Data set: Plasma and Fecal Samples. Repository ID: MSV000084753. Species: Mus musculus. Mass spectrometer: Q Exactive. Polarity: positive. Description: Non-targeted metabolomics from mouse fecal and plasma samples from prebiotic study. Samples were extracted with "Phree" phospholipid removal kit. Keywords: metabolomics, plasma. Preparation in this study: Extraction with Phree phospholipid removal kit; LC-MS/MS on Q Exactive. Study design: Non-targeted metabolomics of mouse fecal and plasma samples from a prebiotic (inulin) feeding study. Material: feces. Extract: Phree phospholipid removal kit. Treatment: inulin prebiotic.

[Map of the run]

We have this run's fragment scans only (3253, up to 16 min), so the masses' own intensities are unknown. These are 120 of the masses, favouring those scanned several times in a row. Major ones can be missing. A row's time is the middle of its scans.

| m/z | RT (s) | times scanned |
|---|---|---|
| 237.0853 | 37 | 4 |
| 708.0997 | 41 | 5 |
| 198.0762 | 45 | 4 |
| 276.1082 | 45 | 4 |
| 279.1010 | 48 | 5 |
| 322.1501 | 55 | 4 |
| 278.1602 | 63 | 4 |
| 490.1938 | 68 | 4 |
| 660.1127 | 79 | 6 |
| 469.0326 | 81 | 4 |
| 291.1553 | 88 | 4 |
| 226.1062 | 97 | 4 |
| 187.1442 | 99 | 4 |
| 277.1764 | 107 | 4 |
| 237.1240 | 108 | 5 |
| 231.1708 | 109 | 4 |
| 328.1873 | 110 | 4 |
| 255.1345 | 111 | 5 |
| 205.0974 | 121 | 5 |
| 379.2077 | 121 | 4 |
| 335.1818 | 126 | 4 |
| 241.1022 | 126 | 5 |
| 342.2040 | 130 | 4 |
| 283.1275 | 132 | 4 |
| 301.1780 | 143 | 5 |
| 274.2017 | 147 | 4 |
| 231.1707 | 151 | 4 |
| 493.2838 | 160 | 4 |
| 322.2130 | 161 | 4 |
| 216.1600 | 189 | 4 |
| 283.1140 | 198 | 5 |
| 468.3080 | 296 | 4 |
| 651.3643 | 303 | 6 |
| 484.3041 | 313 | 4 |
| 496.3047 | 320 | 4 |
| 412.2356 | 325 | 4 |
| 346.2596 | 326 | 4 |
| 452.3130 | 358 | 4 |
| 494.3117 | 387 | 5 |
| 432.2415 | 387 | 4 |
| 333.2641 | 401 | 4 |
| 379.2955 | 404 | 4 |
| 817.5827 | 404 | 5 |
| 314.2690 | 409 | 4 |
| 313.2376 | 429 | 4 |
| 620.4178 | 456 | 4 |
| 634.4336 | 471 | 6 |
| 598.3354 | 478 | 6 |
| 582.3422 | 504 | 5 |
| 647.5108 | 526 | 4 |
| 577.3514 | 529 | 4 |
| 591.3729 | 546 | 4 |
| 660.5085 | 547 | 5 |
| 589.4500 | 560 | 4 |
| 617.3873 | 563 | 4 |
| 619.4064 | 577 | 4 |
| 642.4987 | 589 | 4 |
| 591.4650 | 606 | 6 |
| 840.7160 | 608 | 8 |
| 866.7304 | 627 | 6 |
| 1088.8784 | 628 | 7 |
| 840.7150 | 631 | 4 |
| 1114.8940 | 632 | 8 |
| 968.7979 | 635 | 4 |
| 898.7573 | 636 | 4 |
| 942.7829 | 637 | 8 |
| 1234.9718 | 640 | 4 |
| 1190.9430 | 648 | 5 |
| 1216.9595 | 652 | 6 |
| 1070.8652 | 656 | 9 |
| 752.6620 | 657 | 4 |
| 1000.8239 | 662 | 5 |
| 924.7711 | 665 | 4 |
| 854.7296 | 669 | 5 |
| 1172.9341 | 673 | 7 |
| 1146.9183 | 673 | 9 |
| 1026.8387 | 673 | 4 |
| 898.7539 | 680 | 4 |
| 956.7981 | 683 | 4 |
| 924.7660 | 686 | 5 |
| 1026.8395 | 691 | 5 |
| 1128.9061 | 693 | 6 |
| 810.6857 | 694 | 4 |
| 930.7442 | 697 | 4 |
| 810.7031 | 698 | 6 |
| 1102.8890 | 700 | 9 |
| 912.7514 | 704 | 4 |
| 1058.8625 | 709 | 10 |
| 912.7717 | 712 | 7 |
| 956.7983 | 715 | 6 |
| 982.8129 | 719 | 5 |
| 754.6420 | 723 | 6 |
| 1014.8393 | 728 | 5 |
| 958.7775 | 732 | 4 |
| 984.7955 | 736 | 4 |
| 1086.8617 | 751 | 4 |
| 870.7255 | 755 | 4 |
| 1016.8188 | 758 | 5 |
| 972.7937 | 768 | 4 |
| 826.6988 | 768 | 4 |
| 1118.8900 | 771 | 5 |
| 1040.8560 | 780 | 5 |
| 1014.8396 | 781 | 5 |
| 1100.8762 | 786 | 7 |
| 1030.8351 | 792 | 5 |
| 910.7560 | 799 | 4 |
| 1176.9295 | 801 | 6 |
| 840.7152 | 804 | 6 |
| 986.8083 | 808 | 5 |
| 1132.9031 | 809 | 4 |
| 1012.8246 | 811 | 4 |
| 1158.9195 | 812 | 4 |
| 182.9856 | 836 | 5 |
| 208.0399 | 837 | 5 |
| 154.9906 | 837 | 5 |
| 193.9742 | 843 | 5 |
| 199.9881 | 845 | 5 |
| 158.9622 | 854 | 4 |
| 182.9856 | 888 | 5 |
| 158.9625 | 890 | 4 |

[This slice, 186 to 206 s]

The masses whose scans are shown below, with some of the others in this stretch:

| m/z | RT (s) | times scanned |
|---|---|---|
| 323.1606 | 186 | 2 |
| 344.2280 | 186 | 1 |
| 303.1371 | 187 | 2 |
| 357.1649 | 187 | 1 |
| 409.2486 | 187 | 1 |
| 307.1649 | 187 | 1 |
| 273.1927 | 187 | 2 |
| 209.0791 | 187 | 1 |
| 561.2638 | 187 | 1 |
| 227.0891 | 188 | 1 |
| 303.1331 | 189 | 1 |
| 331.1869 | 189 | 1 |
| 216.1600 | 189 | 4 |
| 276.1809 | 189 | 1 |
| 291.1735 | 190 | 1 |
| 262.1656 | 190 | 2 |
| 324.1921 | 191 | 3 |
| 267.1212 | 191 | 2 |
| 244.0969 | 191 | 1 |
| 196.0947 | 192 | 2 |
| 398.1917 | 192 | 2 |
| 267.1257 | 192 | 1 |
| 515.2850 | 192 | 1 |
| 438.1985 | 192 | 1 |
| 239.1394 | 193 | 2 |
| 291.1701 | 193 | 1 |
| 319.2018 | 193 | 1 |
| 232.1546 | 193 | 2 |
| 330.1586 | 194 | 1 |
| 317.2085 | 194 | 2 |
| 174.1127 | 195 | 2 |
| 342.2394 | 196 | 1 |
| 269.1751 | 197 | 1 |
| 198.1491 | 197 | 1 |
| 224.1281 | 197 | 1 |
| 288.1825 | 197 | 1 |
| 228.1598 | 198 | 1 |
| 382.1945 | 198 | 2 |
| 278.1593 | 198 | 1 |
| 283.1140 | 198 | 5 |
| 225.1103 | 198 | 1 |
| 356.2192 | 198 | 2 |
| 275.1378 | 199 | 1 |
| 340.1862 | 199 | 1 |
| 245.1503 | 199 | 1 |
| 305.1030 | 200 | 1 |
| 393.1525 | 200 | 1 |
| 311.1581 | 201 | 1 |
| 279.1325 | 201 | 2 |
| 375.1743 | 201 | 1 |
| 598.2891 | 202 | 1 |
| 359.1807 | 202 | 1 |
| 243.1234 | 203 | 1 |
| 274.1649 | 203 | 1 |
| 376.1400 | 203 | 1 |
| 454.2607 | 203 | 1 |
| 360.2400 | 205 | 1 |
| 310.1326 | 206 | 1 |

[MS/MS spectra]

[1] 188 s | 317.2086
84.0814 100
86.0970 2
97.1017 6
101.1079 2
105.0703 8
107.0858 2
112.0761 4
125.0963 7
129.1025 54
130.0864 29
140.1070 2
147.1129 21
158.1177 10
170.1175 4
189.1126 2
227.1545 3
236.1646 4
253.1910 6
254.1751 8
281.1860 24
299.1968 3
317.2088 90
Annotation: Ion C15H29N2O5+, likely [M+H]+ of C15H28N2O5; structure open.
Possible structures for C15H28N2O5 [M+H]+ (probability):
0.17 9-[[(1S)-5-amino-1-carboxypentyl]amino]-9-oxononanoic acid, NCCCCC(NC(=O)CCCCCCCC(=O)O)C(=O)O (in silico)
0.05 9-[[(5S)-5-amino-5-carboxypentyl]amino]-9-oxononanoic acid, NC(CCCCNC(=O)CCCCCCCC(=O)O)C(=O)O
0.78 none of these
Peak formulas, by exact mass:
317.2088 C15H29N2O5+ (precursor)
281.1860 C15H25N2O3+ (loss of 2 H2O)
254.1751 C14H24NO3+ (loss of CH5NO2)
253.1910 C14H25N2O2+ (loss of CH2O2 + H2O)
236.1646 C14H22NO2+
170.1175 C9H16NO2+ (loss of C6H13NO3)
158.1177 C8H16NO2+ (loss of C7H13NO3)
147.1129 C6H15N2O2+ (loss of C9H14O3)
130.0864 C6H12NO2+ (loss of C9H17NO3)
129.1025 C6H13N2O+ (loss of C9H16O4)
125.0963 C8H13O+ (loss of C7H16N2O4)
105.0703 C8H9+
97.1017 C7H13+
84.0814 C5H10N+

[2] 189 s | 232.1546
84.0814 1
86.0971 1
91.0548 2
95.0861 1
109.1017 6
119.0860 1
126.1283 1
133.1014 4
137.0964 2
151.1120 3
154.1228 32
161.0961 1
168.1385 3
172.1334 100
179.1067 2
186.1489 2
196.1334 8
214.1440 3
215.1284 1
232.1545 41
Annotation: Composition C11H22NO4+; not identified further.
Peak formulas, by exact mass:
232.1545 C11H22NO4+ (precursor)
196.1334 C11H18NO2+ (loss of 2 H2O)
172.1334 C9H18NO2+ (loss of C2H4O2)
154.1228 C9H16NO+ (loss of C2H6O3)
133.1014 C10H13+
109.1017 C8H13+ (loss of C3H9NO4)

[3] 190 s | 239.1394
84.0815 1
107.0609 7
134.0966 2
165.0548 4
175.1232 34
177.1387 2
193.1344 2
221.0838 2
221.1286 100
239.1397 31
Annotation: Composition C12H19N2O3+; not identified further.
Possible structures for C12H18N2O3 [M+H]+ (probability):
0.12 NCCCNC(Cc1ccc(O)cc1)C(=O)O
0.88 none of these
Peak formulas, by exact mass:
239.1397 C12H19N2O3+ (precursor)
221.1286 C12H17N2O2+ (loss of H2O)
175.1232 C11H15N2+ (loss of CH2O2 + H2O)
165.0548 C9H9O3+ (loss of C3H10N2)
107.0609 C6H7N2+ (loss of C6H12O3)

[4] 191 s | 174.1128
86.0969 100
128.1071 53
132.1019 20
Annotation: [M+H]+ of C8H15NO3; a weak lead is N-acetyl-l-leucine, CC(=O)NC(CC(C)C)C(=O)O or something close to it. Likely class: Carboxylic acids and derivatives.
Peak formulas, by exact mass:
132.1019 C6H14NO2+ (loss of C2H2O)
128.1071 C7H14NO+ (loss of CH2O2)
86.0969 C5H12N+ (loss of C3H4O3)

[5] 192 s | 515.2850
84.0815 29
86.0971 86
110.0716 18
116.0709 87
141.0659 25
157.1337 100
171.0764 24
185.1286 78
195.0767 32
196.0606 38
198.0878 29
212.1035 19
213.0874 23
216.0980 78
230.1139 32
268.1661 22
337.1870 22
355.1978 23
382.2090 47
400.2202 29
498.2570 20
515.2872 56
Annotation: By mass alone: 171.0764 C7H11N2O3+, 141.0659 C6H9N2O2+, 116.0709 C5H10NO2+, 110.0716 C5H8N3+, 86.0971 C5H12N+, 84.0815 C5H10N+. Often a marker: 110.0716 (histidine immonium), 86.0971 (leucine or isoleucine immonium), 84.0815 (lysine or pipecolate immonium); isomers are possible. Ranked ion formulas (unconfirmed): C27H39N4O6+ 0.20; C25H40N4NaO6+ 0.09.

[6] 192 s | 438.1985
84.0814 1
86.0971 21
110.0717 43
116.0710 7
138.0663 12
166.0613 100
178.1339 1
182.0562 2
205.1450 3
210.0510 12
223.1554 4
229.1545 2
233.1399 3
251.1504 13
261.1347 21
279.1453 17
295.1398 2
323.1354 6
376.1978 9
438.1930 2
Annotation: Ion C19H28N5O7+, likely [M+H]+ of C19H27N5O7; structure open. Likely class: Carboxylic acids and derivatives.
Peak formulas, by exact mass:
376.1978 C18H26N5O4+ (loss of CH2O3)
323.1354 C14H19N4O5+ (loss of C5H9NO2)
210.0510 C8H8N3O4+
166.0613 C7H8N3O2+
138.0663 C6H8N3O+
116.0710 C5H10NO2+
110.0717 C5H8N3+
86.0971 C5H12N+

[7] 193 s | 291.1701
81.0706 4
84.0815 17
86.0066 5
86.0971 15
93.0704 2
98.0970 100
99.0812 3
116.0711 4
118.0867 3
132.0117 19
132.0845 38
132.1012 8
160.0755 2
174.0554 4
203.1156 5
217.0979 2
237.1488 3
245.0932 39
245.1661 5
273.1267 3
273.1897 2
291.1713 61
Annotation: Ion C16H23N2O3+, likely [M+H]+ of C16H22N2O3; structure open. A better scan would help confirm this.
Peak formulas, by exact mass:
291.1713 C16H23N2O3+ (precursor)
245.1661 C15H21N2O+ (loss of CH2O2)
174.0554 C10H8NO2+ (loss of C6H15NO)
132.1012 C6H14NO2+ (loss of C10H9NO)
98.0970 C6H12N+ (loss of C10H11NO3)
86.0971 C5H12N+
84.0815 C5H10N+

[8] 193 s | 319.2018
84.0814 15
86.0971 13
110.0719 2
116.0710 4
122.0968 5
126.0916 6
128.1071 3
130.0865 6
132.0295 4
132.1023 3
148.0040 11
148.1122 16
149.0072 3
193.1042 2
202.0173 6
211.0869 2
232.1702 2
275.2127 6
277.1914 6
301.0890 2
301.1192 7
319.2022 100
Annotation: Ion C18H27N2O3+, likely [M+H]+ of C18H26N2O3; structure open.
Peak formulas, by exact mass:
319.2022 C18H27N2O3+ (precursor)
277.1914 C16H25N2O2+ (loss of C2H2O)
275.2127 C17H27N2O+ (loss of CO2)
232.1702 C15H22NO+ (loss of C3H5NO2)
148.1122 C10H14N+ (loss of C8H13NO3)
132.1023 C6H14NO2+ (loss of C12H13NO)
130.0865 C6H12NO2+ (loss of C12H15NO)
128.1071 C7H14NO+ (loss of C11H13NO2)
126.0916 C7H12NO+ (loss of C11H15NO2)
122.0968 C8H12N+ (loss of C10H15NO3)
116.0710 C5H10NO2+
86.0971 C5H12N+
84.0814 C5H10N+

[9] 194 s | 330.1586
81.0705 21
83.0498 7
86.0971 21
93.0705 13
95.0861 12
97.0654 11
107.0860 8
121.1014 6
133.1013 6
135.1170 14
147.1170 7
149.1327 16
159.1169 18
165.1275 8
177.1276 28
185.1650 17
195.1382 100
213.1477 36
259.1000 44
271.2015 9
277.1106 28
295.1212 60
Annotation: Losses from the precursor: H2O + NH3 to 295.1212. By mass alone: 159.1169 C12H15+, 149.1327 C11H17+, 147.1170 C11H15+, 135.1170 C10H15+, 133.1013 C10H13+, 107.0860 C8H11+, 97.0654 C6H9O+, 95.0861 C7H11+, 93.0705 C7H9+, 86.0971 C5H12N+, 83.0498 C5H7O+, 81.0705 C6H9+. Often a marker: 86.0971 (leucine or isoleucine immonium); isomers are possible.

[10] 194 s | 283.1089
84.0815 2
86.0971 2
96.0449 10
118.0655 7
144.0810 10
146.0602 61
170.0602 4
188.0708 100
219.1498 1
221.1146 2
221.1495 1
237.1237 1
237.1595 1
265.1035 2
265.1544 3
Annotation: Composition C16H15N2O3+; not identified further.
Possible structures for C16H15N2O3 [M]+ (probability):
0.23 O=C(O)C(Cc1c[nH]c2ccccc12)[n+]1cccc(O)c1 (in silico)
0.77 none of these
Peak formulas, by exact mass:
188.0708 C11H10NO2+ (loss of C5H5NO)
146.0602 C9H8NO+ (loss of C7H7NO2)
144.0810 C10H10N+ (loss of C6H5NO3)
118.0655 C8H8N+ (loss of C8H7NO3)
96.0449 C5H6NO+ (loss of C11H9NO2)

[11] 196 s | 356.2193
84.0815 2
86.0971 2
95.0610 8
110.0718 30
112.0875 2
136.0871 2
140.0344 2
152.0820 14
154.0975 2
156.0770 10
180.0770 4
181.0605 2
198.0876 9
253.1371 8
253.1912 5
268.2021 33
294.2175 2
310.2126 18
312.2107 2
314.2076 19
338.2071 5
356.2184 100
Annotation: Best ion formula, uncertain: C17H30N3O5+.
Possible structures for C17H29N3O5 [M+H]+ (probability):
0.41 N(alpha)-acetyl-N(tele)-(1,4-dihydroxynonan-3-yl)-histidine, CCCCCC(O)C(CCO)n1cnc(CC(NC(C)=O)C(=O)O)c1
0.59 none of these
Peak formulas, by exact mass:
356.2184 C17H30N3O5+ (precursor)
338.2071 C17H28N3O4+ (loss of H2O)
314.2076 C15H28N3O4+ (loss of C2H2O)
310.2126 C16H28N3O3+ (loss of CH2O2)
294.2175 C16H28N3O2+ (loss of CH2O3)
268.2021 C14H26N3O2+ (loss of C3H4O3)
253.1912 C14H25N2O2+ (loss of C3H5NO3)
198.0876 C8H12N3O3+ (loss of C9H18O2)
181.0605 C8H9N2O3+ (loss of C9H21NO2)
180.0770 C8H10N3O2+ (loss of C9H20O3)
156.0770 C6H10N3O2+
154.0975 C7H12N3O+
152.0820 C7H10N3O+
140.0344 C6H6NO3+
136.0871 C7H10N3+
112.0875 C5H10N3+
110.0718 C5H8N3+
95.0610 C5H7N2+
86.0971 C5H12N+
84.0815 C5H10N+

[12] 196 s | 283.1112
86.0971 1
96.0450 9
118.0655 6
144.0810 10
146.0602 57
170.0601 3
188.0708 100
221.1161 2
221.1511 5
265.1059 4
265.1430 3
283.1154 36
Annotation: Ranked ion formulas (unconfirmed): C13H19N2O3S+ 0.83. The first would be C13H18N2O3S as [M+H]+. If C13H19N2O3S+: assigned product ions: 188.0708 C11H10NO2+, 146.0602 C9H8NO+, 144.0810 C10H10N+, 118.0655 C8H8N+, 96.0450 C5H6NO+.

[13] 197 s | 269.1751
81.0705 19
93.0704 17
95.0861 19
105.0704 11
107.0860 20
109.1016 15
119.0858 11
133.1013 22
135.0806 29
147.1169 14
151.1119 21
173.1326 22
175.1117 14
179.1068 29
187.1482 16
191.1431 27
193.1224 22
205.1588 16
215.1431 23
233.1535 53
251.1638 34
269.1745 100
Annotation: Ion C15H25O4+, likely [M+H]+ of C15H24O4; structure open.
Possible structures for C15H24O4 [M+H]+ (probability):
0.07 Deoxydihydro-artemisinin, CC1CCC2C(C)C(O)OC3OC4(C)CCC1C32O4
0.03 CC1CCC2C(C)COC3OC4(C)CCC1C32OO4
0.90 none of these
Peak formulas, by exact mass:
269.1745 C15H25O4+ (precursor)
251.1638 C15H23O3+ (loss of H2O)
233.1535 C15H21O2+ (loss of 2 H2O)
215.1431 C15H19O+ (loss of 3 H2O)
205.1588 C14H21O+ (loss of CH2O2 + H2O)
193.1224 C12H17O2+ (loss of C3H8O2)
191.1431 C13H19O+ (loss of C2H6O3)
187.1482 C14H19+
179.1068 C11H15O2+ (loss of C4H10O2)
175.1117 C12H15O+
173.1326 C13H17+
151.1119 C10H15O+ (loss of C5H10O3)
147.1169 C11H15+ (loss of C4H10O4)
135.0806 C9H11O+ (loss of C6H14O3)
133.1013 C10H13+ (loss of C5H12O4)
119.0858 C9H11+ (loss of C6H14O4)
109.1016 C8H13+ (loss of C7H12O4)
107.0860 C8H11+ (loss of C7H14O4)
105.0704 C8H9+ (loss of C7H16O4)
95.0861 C7H11+ (loss of C8H14O4)
93.0704 C7H9+ (loss of C8H16O4)
81.0705 C6H9+ (loss of C9H16O4)

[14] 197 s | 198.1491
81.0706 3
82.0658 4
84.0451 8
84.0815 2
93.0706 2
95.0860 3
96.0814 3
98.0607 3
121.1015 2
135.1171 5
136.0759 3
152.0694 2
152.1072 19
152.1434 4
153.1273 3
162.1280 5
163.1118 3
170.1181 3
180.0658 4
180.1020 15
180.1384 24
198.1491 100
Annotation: Ion C11H20NO2+, likely [M+H]+ of C11H19NO2; structure open.
Peak formulas, by exact mass:
198.1491 C11H20NO2+ (precursor)
180.1384 C11H18NO+ (loss of H2O)
170.1181 C9H16NO2+ (loss of C2H4)
163.1118 C11H15O+ (loss of H2O + NH3)
162.1280 C11H16N+ (loss of 2 H2O)
153.1273 C10H17O+ (loss of CH3NO)
152.1434 C10H18N+ (loss of CH2O2)
152.1072 C9H14NO+ (loss of C2H6O)
136.0759 C8H10NO+
135.1171 C10H15+ (loss of CH5NO2)
98.0607 C5H8NO+ (loss of C6H12O)
96.0814 C6H10N+ (loss of C5H10O2)
95.0860 C7H11+ (loss of C4H9NO2)
93.0706 C7H9+ (loss of C4H11NO2)
84.0815 C5H10N+ (loss of C6H10O2)
84.0451 C4H6NO+ (loss of C7H14O)
82.0658 C5H8N+ (loss of C6H12O2)
81.0706 C6H9+ (loss of C5H11NO2)

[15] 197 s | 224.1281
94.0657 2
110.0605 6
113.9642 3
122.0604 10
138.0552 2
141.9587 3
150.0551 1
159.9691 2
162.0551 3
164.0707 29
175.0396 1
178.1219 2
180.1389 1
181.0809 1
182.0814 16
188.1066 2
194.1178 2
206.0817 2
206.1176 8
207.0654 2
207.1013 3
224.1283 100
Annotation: Composition C12H18NO3+; not identified further.
Peak formulas, by exact mass:
224.1283 C12H18NO3+ (precursor)
207.1013 C12H15O3+ (loss of NH3)
206.1176 C12H16NO2+ (loss of H2O)
194.1178 C11H16NO2+ (loss of CH2O)
188.1066 C12H14NO+ (loss of 2 H2O)
182.0814 C9H12NO3+ (loss of C3H6)
180.1389 C11H18NO+ (loss of CO2)
164.0707 C9H10NO2+ (loss of C3H8O)
162.0551 C9H8NO2+
150.0551 C8H8NO2+ (loss of C4H10O)
138.0552 C7H8NO2+ (loss of C5H10O)
122.0604 C7H8NO+ (loss of C5H10O2)
110.0605 C6H8NO+ (loss of C6H10O2)
94.0657 C6H8N+ (loss of C6H10O3)

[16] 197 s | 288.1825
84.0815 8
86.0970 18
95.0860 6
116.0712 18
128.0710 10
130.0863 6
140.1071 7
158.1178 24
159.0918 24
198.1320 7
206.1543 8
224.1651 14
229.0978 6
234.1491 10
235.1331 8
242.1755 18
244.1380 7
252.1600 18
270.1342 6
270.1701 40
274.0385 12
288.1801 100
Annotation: By mass alone: 159.0918 C10H11N2+, 158.1178 C8H16NO2+, 128.0710 C6H10NO2+, 116.0712 C5H10NO2+, 95.0860 C7H11+, 86.0970 C5H12N+, 84.0815 C5H10N+. Often a marker: 159.0918 (tryptophan immonium), 86.0970 (leucine or isoleucine immonium), 84.0815 (lysine or pipecolate immonium); isomers are possible.

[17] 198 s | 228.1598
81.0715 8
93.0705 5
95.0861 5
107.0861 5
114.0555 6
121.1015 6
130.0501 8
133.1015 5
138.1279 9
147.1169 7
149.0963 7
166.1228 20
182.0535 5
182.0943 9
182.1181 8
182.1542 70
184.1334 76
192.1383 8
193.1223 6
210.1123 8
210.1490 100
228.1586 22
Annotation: Composition C12H22NO3+; not identified further.
Peak formulas, by exact mass:
228.1586 C12H22NO3+ (precursor)
210.1490 C12H20NO2+ (loss of H2O)
193.1223 C12H17O2+ (loss of H2O + NH3)
192.1383 C12H18NO+ (loss of 2 H2O)
184.1334 C10H18NO2+ (loss of C2H4O)
182.1542 C11H20NO+ (loss of CH2O2)
182.1181 C10H16NO2+ (loss of C2H6O)
166.1228 C10H16NO+ (loss of C2H6O2)
149.0963 C10H13O+
147.1169 C11H15+
138.1279 C9H16N+ (loss of C3H6O3)
133.1015 C10H13+
130.0501 C5H8NO3+ (loss of C7H14)
114.0555 C5H8NO2+ (loss of C7H14O)
107.0861 C8H11+ (loss of C4H11NO3)
95.0861 C7H11+ (loss of C5H11NO3)
93.0705 C7H9+ (loss of C5H13NO3)

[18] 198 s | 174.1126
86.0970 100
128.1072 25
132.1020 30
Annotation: [M+H]+ of C8H15NO3; a weak lead is N-acetyl-l-leucine, CC(=O)NC(CC(C)C)C(=O)O or something close to it. Likely class: Carboxylic acids and derivatives.
Peak formulas, by exact mass:
132.1020 C6H14NO2+ (loss of C2H2O)
128.1072 C7H14NO+ (loss of CH2O2)
86.0970 C5H12N+ (loss of C3H4O3)

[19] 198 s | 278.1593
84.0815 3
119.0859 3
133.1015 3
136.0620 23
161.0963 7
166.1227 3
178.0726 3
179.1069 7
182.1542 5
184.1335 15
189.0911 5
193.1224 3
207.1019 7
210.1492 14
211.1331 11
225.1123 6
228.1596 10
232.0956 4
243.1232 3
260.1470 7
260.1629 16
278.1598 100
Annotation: Best ion formula, uncertain: C12H24NO6+. The call may need more than this one scan.

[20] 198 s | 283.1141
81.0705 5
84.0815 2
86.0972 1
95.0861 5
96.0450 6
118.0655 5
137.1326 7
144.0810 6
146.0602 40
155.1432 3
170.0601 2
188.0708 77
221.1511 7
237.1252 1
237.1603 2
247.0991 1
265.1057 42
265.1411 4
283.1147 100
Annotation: Best ion formula, uncertain: C12H20NaO6+.

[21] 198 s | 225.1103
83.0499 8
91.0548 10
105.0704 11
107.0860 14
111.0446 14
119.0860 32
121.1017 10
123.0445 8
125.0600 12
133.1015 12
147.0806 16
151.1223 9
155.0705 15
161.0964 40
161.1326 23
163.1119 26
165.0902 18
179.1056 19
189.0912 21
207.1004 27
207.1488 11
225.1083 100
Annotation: Losses from the precursor: H2O to 207.1004, CH2O2 to 179.1056, C2H4O2 to 165.0902. By mass alone: 83.0499 C5H7O+.

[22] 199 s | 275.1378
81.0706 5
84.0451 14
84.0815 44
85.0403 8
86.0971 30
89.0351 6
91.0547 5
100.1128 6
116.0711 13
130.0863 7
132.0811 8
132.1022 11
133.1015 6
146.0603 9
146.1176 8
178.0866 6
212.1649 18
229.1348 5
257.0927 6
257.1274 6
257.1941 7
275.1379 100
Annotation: Losses from the precursor: H2O to 257.1274. By mass alone: 133.1015 C10H13+, 132.1022 C6H14NO2+, 132.0811 C9H10N+, 116.0711 C5H10NO2+, 100.1128 C6H14N+, 91.0547 C7H7+, 86.0971 C5H12N+, 85.0403 C3H5N2O+, 84.0815 C5H10N+, 84.0451 C4H6NO+, 81.0706 C6H9+. Often a marker: 86.0971 (leucine or isoleucine immonium), 84.0815 (lysine or pipecolate immonium), 84.0451 (glutamate or glutamine fragment); isomers are possible.

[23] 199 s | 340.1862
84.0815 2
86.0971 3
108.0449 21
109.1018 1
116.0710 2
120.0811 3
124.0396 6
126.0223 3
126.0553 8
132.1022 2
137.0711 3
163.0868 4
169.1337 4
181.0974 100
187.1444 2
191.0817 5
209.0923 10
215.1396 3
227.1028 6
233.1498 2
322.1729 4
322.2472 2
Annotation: Ion C16H26N3O5+, likely [M+H]+ of C16H25N3O5; structure open. Likely class: Carboxylic acids and derivatives.
Peak formulas, by exact mass:
227.1028 C10H15N2O4+ (loss of C6H11NO)
209.0923 C10H13N2O3+ (loss of C6H13NO2)
191.0817 C10H11N2O2+ (loss of C6H15NO3)
181.0974 C9H13N2O2+ (loss of C7H13NO3)
169.1337 C9H17N2O+ (loss of C7H9NO4)
163.0868 C9H11N2O+ (loss of C7H15NO4)
126.0553 C6H8NO2+
124.0396 C6H6NO2+
108.0449 C6H6NO+

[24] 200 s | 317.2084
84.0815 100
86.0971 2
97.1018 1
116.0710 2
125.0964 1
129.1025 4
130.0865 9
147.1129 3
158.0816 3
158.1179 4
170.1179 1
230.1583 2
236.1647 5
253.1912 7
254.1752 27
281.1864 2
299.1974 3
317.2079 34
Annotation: Ion C15H29N2O5+, likely [M+H]+ of C15H28N2O5; structure open. Likely class: Carboxylic acids and derivatives.
Possible structures for C15H28N2O5 [M+H]+ (probability):
0.34 9-[[(5S)-5-amino-5-carboxypentyl]amino]-9-oxononanoic acid, NC(CCCCNC(=O)CCCCCCCC(=O)O)C(=O)O
0.13 9-[[(1S)-5-amino-1-carboxypentyl]amino]-9-oxononanoic acid, NCCCCC(NC(=O)CCCCCCCC(=O)O)C(=O)O (in silico)
0.53 none of these
Peak formulas, by exact mass:
317.2079 C15H29N2O5+ (precursor)
254.1752 C14H24NO3+ (loss of CH5NO2)
253.1912 C14H25N2O2+ (loss of CH2O2 + H2O)
236.1647 C14H22NO2+
158.1179 C8H16NO2+ (loss of C7H13NO3)
130.0865 C6H12NO2+ (loss of C9H17NO3)
129.1025 C6H13N2O+ (loss of C9H16O4)
84.0815 C5H10N+

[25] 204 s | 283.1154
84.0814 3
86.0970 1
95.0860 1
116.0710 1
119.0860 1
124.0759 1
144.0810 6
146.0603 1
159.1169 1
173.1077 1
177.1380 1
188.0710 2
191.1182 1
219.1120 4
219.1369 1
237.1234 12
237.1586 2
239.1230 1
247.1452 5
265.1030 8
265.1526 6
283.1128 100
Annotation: By mass alone: 173.1077 C11H13N2+, 159.1169 C12H15+, 144.0810 C10H10N+, 124.0759 C7H10NO+, 119.0860 C9H11+, 116.0710 C5H10NO2+, 95.0860 C7H11+, 86.0970 C5H12N+, 84.0814 C5H10N+. Often a marker: 84.0814 (lysine or pipecolate immonium); isomers are possible.

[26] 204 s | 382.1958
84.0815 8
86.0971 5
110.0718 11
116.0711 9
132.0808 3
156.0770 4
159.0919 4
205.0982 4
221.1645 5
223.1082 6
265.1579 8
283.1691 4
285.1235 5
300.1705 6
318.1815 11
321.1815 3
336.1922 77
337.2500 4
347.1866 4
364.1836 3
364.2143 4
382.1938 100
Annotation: Losses from the precursor: CH2O2 to 336.1922, CH2O2 + H2O to 318.1815. By mass alone: 159.0919 C10H11N2+, 116.0711 C5H10NO2+, 86.0971 C5H12N+, 84.0815 C5H10N+. Ranked ion formulas (unconfirmed): C18H28N3O6+ 0.29.

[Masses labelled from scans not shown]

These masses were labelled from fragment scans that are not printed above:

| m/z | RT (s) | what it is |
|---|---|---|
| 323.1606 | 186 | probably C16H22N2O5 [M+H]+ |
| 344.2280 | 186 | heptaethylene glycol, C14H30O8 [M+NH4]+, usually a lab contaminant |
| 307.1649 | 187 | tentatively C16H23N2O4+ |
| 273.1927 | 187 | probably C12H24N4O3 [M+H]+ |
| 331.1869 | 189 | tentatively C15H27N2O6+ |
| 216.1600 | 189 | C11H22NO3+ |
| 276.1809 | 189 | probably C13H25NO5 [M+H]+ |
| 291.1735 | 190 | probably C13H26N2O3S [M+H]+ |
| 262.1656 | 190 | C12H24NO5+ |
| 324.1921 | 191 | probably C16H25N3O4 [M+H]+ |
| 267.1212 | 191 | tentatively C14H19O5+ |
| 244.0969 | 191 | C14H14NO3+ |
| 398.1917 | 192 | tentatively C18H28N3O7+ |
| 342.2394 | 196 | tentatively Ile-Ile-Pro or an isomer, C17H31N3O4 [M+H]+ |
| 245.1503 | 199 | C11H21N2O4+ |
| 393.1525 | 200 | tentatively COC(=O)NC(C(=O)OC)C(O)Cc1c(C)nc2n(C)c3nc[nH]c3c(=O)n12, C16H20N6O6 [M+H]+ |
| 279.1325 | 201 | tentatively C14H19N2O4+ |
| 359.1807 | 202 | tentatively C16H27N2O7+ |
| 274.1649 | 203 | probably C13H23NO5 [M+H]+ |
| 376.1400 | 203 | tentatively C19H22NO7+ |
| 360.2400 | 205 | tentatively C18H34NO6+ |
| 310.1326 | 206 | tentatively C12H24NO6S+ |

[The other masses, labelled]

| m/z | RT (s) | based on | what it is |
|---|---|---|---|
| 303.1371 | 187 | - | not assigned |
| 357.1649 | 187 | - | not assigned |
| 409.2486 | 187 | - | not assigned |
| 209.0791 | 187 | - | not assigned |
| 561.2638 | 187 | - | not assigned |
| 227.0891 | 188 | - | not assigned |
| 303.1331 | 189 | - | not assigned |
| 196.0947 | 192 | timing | probably [M+Na]+ of the molecule that gives 174.1127 (tentatively N-acetyl-l-leucine or an isomer) |
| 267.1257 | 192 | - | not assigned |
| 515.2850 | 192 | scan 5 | not assigned |
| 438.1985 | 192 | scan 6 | probably C19H27N5O7 [M+H]+ |
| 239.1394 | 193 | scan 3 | C12H19N2O3+ |
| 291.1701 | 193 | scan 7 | probably C16H22N2O3 [M+H]+ |
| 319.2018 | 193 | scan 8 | probably C18H26N2O3 [M+H]+ |
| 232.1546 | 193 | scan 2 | C11H22NO4+ |
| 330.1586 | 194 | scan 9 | not assigned |
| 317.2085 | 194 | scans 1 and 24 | probably C15H28N2O5 [M+H]+ |
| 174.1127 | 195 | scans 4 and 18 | tentatively N-acetyl-l-leucine or an isomer, C8H15NO3 [M+H]+ |
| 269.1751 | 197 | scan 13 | probably C15H24O4 [M+H]+ |
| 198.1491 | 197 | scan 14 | probably C11H19NO2 [M+H]+ |
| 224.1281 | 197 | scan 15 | C12H18NO3+ |
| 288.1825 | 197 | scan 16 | not assigned |
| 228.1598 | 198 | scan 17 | C12H22NO3+ |
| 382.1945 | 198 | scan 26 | not assigned |
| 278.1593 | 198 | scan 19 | tentatively C12H24NO6+ |
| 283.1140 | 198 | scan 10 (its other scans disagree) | C16H15N2O3+ |
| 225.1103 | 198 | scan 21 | not assigned |
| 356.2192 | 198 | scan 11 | tentatively C17H30N3O5+ |
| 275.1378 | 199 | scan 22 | not assigned |
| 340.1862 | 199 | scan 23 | probably C16H25N3O5 [M+H]+ |
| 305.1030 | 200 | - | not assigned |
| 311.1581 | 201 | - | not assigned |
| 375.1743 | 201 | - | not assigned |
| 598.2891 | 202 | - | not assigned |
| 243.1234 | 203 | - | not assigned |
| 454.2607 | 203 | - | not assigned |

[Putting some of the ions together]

- At 195 s, 2 masses probably come from one molecule, tentatively N-acetyl-l-leucine or an isomer (C8H15NO3): 174.1127 [M+H]+ and 196.0947 [M+Na]+.